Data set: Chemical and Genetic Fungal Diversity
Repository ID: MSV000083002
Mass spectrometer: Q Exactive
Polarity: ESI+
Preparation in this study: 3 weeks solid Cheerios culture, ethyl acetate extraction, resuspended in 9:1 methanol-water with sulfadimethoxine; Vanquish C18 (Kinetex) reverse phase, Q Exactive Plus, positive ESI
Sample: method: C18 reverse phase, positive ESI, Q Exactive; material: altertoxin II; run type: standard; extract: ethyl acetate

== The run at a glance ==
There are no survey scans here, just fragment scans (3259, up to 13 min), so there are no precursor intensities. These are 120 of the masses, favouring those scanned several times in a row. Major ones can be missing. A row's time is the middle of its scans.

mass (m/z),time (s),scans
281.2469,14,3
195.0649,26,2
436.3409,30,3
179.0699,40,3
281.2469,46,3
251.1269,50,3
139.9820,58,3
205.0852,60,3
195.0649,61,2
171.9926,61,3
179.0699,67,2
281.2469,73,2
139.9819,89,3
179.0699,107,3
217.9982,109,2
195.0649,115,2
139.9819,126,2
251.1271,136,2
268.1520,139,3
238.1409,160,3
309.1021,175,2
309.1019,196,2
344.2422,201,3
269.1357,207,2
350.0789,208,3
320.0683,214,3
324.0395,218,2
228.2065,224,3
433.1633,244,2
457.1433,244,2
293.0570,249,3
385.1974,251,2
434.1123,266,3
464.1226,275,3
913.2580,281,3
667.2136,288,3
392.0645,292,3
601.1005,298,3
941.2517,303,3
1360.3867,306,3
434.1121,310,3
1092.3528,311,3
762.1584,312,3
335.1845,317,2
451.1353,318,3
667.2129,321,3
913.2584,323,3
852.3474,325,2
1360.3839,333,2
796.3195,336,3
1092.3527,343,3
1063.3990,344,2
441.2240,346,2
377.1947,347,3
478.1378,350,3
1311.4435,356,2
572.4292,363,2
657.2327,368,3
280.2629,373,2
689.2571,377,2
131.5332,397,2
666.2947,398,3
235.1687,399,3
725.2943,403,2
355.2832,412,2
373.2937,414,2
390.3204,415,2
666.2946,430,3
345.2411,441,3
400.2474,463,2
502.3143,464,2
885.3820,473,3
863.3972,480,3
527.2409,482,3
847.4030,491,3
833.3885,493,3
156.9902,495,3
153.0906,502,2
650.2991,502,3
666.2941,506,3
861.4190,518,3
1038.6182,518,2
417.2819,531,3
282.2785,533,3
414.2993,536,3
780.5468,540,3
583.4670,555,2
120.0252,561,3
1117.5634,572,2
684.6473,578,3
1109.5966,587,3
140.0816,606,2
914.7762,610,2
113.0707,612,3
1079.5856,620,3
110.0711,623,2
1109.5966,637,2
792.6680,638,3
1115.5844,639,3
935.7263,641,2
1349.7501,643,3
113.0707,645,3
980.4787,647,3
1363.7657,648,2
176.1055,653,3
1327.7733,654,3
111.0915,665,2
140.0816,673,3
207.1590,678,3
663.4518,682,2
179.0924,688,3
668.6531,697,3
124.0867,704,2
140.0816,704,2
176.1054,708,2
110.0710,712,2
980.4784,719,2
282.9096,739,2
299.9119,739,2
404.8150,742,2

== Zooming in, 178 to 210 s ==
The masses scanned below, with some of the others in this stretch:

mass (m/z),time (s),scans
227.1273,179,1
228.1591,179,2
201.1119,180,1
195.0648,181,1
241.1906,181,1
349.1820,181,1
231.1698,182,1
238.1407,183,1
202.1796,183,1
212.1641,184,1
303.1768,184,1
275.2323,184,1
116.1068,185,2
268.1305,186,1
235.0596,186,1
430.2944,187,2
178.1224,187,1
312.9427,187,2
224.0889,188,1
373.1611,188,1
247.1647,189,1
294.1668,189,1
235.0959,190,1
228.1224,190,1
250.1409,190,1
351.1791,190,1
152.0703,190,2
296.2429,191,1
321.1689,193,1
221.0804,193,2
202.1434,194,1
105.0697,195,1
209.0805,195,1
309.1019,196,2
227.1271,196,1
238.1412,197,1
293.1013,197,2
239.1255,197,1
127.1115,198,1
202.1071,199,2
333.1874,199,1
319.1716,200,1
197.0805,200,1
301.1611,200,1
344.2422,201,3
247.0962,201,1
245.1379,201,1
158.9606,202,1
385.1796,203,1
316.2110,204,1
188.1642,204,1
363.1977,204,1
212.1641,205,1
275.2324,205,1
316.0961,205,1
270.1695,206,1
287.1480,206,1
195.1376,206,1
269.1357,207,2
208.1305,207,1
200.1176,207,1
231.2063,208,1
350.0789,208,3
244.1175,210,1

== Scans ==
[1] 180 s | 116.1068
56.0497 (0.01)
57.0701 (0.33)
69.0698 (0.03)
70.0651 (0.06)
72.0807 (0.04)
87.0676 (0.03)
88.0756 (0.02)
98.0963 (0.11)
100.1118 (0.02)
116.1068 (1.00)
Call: Ion formula C6H14NO+; adduct and structure open.

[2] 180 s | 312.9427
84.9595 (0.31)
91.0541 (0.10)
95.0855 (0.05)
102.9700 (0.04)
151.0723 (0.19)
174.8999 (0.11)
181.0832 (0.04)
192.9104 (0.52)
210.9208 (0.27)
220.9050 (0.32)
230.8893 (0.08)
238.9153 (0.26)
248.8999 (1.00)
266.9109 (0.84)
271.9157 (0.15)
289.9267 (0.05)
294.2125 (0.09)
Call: Reads as inorganic or metal-containing ion.

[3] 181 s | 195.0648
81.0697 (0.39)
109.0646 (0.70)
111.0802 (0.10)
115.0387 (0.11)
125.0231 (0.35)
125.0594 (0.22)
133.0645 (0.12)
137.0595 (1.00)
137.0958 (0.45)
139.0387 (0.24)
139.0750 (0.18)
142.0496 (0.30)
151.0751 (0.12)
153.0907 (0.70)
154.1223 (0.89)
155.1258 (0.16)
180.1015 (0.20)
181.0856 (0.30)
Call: Neutral losses: CO2 to 151.0751, C3H2O3 to 109.0646. C10H11O4+; most likely C10H10O4 as [M+H]+. No structure assigned.

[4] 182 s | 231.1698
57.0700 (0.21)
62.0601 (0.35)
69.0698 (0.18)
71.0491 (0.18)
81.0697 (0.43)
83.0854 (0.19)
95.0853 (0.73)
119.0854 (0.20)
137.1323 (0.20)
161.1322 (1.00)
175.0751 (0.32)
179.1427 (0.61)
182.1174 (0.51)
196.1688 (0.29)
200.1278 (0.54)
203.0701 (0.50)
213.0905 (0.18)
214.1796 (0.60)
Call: Neutral losses: CH5N to 200.1278. C11H23N2O3+; most likely C11H22N2O3 as [M+H]+. No structure assigned. A better scan would help confirm this.

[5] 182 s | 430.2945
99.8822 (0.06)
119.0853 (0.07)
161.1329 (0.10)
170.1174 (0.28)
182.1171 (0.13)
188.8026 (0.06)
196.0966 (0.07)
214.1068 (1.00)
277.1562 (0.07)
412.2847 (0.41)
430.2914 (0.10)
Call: Neutral losses: H2O (water) to 412.2847. [M+H]+ of C26H39NO4; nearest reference CCC(C)c1c(O)c(C(=O)C2C3C(C)CC(C)CC3C=CC2C2(C)OC2C)c(O)n1C, or a close isomer.

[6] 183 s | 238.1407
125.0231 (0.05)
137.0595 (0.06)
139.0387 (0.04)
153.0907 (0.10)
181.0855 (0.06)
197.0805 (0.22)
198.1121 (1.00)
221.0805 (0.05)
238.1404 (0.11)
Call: Best ion formula, uncertain: C11H21NNaO3+. This ion alone may not settle the call.

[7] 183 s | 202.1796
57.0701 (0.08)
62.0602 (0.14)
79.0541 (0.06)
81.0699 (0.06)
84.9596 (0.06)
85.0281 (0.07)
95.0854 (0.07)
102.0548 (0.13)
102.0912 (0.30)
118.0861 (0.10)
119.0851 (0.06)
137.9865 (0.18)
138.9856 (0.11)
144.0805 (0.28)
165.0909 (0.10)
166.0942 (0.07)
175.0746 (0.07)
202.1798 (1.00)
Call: Best ion formula, uncertain: C11H24NO2+.

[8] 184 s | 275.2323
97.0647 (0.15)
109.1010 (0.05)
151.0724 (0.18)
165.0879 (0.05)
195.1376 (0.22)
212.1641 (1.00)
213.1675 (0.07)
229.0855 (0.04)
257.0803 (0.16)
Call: Ranked ion formulas (unconfirmed): C14H31N2O3+, score 0.13.

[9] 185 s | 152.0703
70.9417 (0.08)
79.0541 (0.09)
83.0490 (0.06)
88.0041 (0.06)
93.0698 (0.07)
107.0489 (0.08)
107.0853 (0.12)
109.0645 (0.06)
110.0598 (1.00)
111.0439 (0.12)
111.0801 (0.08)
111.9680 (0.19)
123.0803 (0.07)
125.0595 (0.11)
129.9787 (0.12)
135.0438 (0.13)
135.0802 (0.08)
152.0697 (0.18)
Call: Assigned product ions: 135.0438 C8H7O2+, 110.0598 C6H8NO+. C8H10NO2+; most likely C8H9NO2 as [M+H]+. No structure assigned.
Structure candidates for C8H9NO2 [M+H]+, most likely first: Acetaminophen, CC(=O)Nc1ccc(O)cc1 (0.26) | 3-Acetamidophenol, CC(=O)Nc1cccc(O)c1 (0.18) | none of these (0.56)

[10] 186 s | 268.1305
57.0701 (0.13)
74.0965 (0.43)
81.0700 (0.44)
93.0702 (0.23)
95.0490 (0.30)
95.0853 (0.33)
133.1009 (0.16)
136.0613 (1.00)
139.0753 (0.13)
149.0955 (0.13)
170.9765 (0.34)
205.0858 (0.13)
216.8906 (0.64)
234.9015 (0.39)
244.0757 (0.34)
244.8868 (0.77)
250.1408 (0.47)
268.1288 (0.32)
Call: Best ion formula, uncertain: C15H19NNaO2+. This ion alone may not settle the call.

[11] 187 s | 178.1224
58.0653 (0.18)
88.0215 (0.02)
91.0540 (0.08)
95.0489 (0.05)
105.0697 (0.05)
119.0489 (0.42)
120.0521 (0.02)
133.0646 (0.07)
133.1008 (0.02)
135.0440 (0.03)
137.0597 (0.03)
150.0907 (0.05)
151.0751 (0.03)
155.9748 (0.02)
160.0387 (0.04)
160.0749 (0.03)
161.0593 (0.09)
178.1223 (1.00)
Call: Assigned ions: 119.0489 C8H7O+, 91.0540 C7H7+, 58.0653 C3H8N+. Ion formula C11H16NO+; adduct and structure open.
Structure candidates for C11H16NO [M]+, most likely first: (2-formylphenyl)methyl-trimethylazanium, C[N+](C)(C)Cc1ccccc1C=O (0.25) | trimethyl(phenacyl)azanium, C[N+](C)(C)CC(=O)c1ccccc1 (0.04) | (3-formylphenyl)methyl-trimethylazanium, C[N+](C)(C)Cc1cccc(C=O)c1 (0.03) | none of these (0.68)

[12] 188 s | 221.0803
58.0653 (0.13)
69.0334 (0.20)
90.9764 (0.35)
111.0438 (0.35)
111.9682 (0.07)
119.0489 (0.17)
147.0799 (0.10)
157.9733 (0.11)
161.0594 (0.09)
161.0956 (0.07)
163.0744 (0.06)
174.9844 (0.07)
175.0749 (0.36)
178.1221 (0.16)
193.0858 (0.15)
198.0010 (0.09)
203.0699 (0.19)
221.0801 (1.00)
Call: Ion formula C12H13O4+; adduct and structure open.

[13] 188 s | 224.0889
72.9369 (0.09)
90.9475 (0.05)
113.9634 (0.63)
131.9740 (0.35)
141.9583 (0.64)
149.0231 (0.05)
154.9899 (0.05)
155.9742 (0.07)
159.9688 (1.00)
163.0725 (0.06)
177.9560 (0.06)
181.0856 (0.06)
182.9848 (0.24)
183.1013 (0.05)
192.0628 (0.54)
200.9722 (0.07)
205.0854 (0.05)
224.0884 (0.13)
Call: Neutral losses: CH4O to 192.0628. Best ion formula, uncertain: C9H15NNaO4+. A better scan would help confirm this. Much of the strong signal is not assigned to this ion.

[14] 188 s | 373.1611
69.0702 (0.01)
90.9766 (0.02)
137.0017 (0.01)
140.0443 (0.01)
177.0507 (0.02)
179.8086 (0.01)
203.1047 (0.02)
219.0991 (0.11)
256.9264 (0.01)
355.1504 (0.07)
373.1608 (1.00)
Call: Neutral losses: H2O to 355.1504. Best ion formula, uncertain: C19H26NaO6+.

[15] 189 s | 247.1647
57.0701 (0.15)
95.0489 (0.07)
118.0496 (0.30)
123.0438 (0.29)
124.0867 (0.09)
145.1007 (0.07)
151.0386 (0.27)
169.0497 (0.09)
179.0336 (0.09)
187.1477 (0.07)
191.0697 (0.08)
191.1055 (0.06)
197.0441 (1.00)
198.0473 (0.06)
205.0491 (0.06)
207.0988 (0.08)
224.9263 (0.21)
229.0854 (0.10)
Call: Small ions: 124.0867 C6H10N3+, 118.0496 C4H8NO3+, 95.0489 C6H7O+, 57.0701 C4H9+.

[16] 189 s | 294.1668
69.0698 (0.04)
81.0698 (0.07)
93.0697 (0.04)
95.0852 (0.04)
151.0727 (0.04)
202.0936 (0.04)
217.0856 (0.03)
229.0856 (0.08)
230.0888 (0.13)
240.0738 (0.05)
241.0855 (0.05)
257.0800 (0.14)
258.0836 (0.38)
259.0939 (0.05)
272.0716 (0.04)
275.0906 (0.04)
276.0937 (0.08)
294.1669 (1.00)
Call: Best ion formula, uncertain: C14H25NNaO4+. This ion alone may not settle the call.

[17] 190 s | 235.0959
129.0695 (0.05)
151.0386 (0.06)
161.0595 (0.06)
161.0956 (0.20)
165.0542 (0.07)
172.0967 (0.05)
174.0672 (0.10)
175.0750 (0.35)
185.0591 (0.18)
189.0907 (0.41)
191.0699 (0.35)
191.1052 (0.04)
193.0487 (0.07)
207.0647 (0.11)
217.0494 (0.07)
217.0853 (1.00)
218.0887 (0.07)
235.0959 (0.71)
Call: C13H15O4+; most likely C13H14O4 as [M+H]+. No structure assigned.

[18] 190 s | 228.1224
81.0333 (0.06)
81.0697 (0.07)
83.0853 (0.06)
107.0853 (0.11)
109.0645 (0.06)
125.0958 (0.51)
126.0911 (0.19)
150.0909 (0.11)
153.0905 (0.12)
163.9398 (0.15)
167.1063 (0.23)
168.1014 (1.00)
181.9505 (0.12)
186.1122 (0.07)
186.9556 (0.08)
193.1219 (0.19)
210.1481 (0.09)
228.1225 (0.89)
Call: Neutral losses: C2H4O2 to 168.1014, C2H5NO2 to 153.0905. Best ion formula, uncertain: C11H18NO4+.

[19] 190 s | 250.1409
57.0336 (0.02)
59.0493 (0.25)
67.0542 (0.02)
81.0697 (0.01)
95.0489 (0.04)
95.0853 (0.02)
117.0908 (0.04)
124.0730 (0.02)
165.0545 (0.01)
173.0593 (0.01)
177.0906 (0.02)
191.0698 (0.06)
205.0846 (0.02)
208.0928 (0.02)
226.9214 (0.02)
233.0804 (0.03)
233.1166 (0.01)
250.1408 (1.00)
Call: C12H21NNaO3+; most likely C12H21NO3 as [M+Na]+. No structure assigned. This ion alone may not settle the call.

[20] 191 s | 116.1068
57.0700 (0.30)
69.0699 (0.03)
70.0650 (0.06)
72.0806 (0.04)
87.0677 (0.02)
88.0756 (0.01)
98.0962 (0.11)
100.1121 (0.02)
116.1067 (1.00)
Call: Fragment formulas: 98.0962 C6H12N+, 88.0756 C4H10NO+, 72.0806 C4H10N+, 70.0650 C4H8N+, 69.0699 C5H9+, 57.0700 C4H9+. Ion formula C6H14NO+; adduct and structure open.

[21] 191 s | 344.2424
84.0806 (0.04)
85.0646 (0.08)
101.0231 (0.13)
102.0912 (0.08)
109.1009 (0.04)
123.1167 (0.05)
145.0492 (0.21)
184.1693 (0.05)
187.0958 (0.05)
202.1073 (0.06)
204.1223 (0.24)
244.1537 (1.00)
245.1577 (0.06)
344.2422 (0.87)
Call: C18H34NO5+; most likely C18H33NO5 as [M+H]+. No structure assigned.
Structure candidates for C18H33NO5 [M+H]+, most likely first: CC(C)OC(=O)CCC(=O)OCCN1C(C)(C)CC(O)CC1(C)C (in silico) (0.08) | COC(C)C(=O)CCC(=O)OCCN1C(C)(C)CC(O)CC1(C)C (0.06) | CCCOC(=O)CCC(=O)OCCN1C(C)(C)CC(O)CC1(C)C (in silico) (0.04) | none of these (0.82)

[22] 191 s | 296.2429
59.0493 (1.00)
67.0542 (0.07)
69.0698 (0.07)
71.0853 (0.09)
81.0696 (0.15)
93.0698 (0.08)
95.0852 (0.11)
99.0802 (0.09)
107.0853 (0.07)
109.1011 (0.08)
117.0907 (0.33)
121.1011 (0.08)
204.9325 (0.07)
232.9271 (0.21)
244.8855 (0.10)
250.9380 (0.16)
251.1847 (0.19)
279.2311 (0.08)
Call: Neutral losses: C2H7N to 251.1847. Assigned ions: 251.1847 C12H27O5+, 117.0907 C6H13O2+, 99.0802 C6H11O+, 95.0852 C7H11+, 81.0696 C6H9+, 59.0493 C3H7O+. C14H34NO5+; most likely C14H30O5 as [M+NH4]+. No structure assigned.
Structure candidates for C14H30O5 [M+NH4]+, most likely first: 2-[2-[2-(2-ethoxypropoxy)propoxy]propoxy]propan-1-ol, CCOC(C)COC(C)COC(C)COC(C)CO (0.11) | CCOCC(C)OCC(C)OCC(C)OCC(C)O (0.10) | none of these (0.79)

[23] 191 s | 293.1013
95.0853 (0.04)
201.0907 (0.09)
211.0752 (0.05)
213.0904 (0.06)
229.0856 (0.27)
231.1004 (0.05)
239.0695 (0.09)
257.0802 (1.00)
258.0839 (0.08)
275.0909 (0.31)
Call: Neutral losses: H2O (water) to 275.0909, H4O2 (two waters) to 257.0802. C15H16O6, seen as [M+H]+. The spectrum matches Altenuene, c1c(OC)cc(O)c2c1C1=CC(O)C(O)CC1(C)OC2=O (MSI level 2).

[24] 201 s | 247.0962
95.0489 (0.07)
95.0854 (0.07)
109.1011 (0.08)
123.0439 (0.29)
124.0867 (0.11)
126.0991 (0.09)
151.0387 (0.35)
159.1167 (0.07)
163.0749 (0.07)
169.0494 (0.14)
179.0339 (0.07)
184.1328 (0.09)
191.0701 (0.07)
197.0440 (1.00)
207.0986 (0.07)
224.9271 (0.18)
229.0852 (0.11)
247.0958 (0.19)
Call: Neutral losses: H2O to 229.0852, C6H6 to 169.0494. Fragments: 169.0494 C8H9O4+, 151.0387 C8H7O3+, 123.0439 C7H7O2+. C14H15O4+; most likely C14H14O4 as [M+H]+. No structure assigned.

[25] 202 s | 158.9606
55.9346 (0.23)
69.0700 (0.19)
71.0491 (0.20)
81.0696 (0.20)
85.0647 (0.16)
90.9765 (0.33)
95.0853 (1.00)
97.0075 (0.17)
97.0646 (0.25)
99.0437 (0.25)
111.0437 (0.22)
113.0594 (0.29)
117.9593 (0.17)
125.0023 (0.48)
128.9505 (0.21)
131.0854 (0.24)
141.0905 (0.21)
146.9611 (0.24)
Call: Reads as iron adduct ion (FeC3H5NO3+). A better scan would help confirm this.

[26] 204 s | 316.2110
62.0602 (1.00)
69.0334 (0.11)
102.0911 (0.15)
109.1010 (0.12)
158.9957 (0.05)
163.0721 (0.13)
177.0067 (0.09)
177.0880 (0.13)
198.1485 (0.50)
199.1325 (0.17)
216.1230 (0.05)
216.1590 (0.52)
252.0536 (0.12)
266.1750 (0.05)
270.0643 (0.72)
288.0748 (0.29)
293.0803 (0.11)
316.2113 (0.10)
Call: Best ion formula, uncertain: C16H30NO5+.

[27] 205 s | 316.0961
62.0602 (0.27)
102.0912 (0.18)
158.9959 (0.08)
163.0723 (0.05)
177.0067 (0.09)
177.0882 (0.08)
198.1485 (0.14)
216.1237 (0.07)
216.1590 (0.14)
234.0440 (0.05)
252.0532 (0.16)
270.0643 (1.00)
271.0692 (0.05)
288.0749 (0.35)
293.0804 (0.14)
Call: Small ions: 102.0912 C5H12NO+, 62.0602 C2H8NO+.

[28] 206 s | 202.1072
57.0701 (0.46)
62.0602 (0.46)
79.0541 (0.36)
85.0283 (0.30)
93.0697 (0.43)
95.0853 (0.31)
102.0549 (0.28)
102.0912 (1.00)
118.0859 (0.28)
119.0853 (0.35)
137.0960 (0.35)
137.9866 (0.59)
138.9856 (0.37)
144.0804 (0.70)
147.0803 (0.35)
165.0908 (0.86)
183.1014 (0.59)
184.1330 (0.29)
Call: Fragment formulas: 102.0912 C5H12NO+, 57.0701 C4H9+. Best ion formula, uncertain: C9H16NO4+.

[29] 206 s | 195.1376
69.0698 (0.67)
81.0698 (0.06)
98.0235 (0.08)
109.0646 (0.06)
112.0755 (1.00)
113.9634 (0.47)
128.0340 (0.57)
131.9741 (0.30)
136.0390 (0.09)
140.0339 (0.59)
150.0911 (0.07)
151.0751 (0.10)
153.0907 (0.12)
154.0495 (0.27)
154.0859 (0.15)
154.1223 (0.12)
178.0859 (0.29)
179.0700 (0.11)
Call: Neutral losses: C3H6 to 153.0907. Peaks explained: 153.0907 C9H13O2+, 151.0751 C9H11O2+, 109.0646 C7H9O+, 81.0698 C6H9+, 69.0698 C5H9+. Best ion formula, uncertain: C12H19O2+. Much of the strong signal is not assigned to this ion.

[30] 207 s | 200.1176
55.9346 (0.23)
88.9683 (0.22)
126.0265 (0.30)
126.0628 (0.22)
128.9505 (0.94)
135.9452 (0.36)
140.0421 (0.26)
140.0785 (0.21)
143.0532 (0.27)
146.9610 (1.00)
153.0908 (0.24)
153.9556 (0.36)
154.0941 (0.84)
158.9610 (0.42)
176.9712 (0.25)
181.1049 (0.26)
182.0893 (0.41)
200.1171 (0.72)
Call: No annotation.

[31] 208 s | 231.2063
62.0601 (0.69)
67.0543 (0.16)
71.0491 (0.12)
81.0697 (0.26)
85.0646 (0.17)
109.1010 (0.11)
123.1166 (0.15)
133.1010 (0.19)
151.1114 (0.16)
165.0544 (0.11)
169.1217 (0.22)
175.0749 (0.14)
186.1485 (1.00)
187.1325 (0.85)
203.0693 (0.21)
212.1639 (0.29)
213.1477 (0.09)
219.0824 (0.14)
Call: Neutral losses: C2H7N to 186.1485. Small ions: 123.1166 C9H15+, 85.0646 C5H9O+, 81.0697 C6H9+, 71.0491 C4H7O+, 62.0601 C2H8NO+.

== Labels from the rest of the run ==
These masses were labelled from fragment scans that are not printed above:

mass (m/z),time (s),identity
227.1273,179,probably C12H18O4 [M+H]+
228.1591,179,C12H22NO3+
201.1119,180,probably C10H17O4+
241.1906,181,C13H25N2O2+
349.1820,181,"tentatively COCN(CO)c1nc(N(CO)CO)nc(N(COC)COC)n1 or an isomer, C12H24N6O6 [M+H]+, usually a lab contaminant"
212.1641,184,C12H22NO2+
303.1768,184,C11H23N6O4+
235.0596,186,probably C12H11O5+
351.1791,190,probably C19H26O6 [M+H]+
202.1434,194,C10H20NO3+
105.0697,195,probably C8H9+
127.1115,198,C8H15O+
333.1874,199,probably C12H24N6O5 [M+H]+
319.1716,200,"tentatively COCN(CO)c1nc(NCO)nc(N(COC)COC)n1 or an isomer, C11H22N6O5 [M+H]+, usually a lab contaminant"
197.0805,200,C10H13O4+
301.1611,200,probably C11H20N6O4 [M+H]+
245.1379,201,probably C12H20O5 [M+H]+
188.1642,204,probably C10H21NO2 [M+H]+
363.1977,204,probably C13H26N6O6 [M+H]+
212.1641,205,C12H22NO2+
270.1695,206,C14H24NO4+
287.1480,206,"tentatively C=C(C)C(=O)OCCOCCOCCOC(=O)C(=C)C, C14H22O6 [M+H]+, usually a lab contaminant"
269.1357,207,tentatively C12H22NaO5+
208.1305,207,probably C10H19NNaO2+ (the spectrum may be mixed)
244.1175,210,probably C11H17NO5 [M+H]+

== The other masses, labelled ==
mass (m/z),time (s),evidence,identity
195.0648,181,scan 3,probably C10H10O4 [M+H]+
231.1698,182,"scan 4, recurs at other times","probably C11H22N2O3 [M+H]+ (perhaps background, or a peak's tail)"
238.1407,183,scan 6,tentatively C11H21NNaO3+
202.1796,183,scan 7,tentatively C11H24NO2+
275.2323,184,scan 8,not assigned
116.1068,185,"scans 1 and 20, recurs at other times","C6H14NO+ (perhaps background, or a peak's tail)"
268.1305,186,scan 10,tentatively C15H19NNaO2+
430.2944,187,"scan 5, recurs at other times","tentatively CCC(C)c1c(O)c(C(=O)C2C3C(C)CC(C)CC3C=CC2C2(C)OC2C)c(O)n1C or an isomer, C26H39NO4 [M+H]+ (perhaps background, or a peak's tail)"
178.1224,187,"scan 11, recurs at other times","C11H16NO+ (perhaps background, or a peak's tail)"
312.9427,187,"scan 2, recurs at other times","probably an inorganic or metal-containing ion (perhaps background, or a peak's tail)"
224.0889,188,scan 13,tentatively C9H15NNaO4+ (the spectrum may be mixed)
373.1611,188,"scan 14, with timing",probably [M+Na]+ of the molecule that gives 351.1791 (C19H26O6)
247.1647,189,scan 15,not assigned
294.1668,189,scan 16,tentatively C14H25NNaO4+
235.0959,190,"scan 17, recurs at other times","probably C13H14O4 [M+H]+ (perhaps background, or a peak's tail)"
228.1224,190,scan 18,tentatively C11H18NO4+
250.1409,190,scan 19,probably C12H21NO3 [M+Na]+
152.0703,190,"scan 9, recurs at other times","probably C8H9NO2 [M+H]+ (perhaps background, or a peak's tail)"
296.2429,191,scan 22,probably C14H30O5 [M+NH4]+
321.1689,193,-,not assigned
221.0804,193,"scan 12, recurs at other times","C12H13O4+ (perhaps background, or a peak's tail)"
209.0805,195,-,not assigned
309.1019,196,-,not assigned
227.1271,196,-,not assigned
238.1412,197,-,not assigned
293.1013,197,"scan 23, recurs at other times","putatively Altenuene, C15H16O6 [M+H]+ (perhaps background, or a peak's tail)"
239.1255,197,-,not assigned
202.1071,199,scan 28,tentatively C9H16NO4+
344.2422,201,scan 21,probably C18H33NO5 [M+H]+
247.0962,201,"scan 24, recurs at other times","probably C14H14O4 [M+H]+ (perhaps background, or a peak's tail)"
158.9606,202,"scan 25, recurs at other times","probably an iron adduct ion (perhaps background, or a peak's tail)"
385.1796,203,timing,probably [M+Na]+ of the molecule that gives 363.1977 (C13H26N6O6)
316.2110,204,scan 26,tentatively C16H30NO5+
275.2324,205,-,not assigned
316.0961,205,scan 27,not assigned
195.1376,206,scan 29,tentatively C12H19O2+ (the spectrum may be mixed)
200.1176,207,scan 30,not assigned
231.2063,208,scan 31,not assigned
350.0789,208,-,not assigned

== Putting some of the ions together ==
- At 190 s, 2 masses probably come from one molecule, C19H26O6: 351.1791 [M+H]+ and 373.1611 [M+Na]+.
- At 204 s, 2 masses probably come from one molecule, C13H26N6O6: 363.1977 [M+H]+ and 385.1796 [M+Na]+.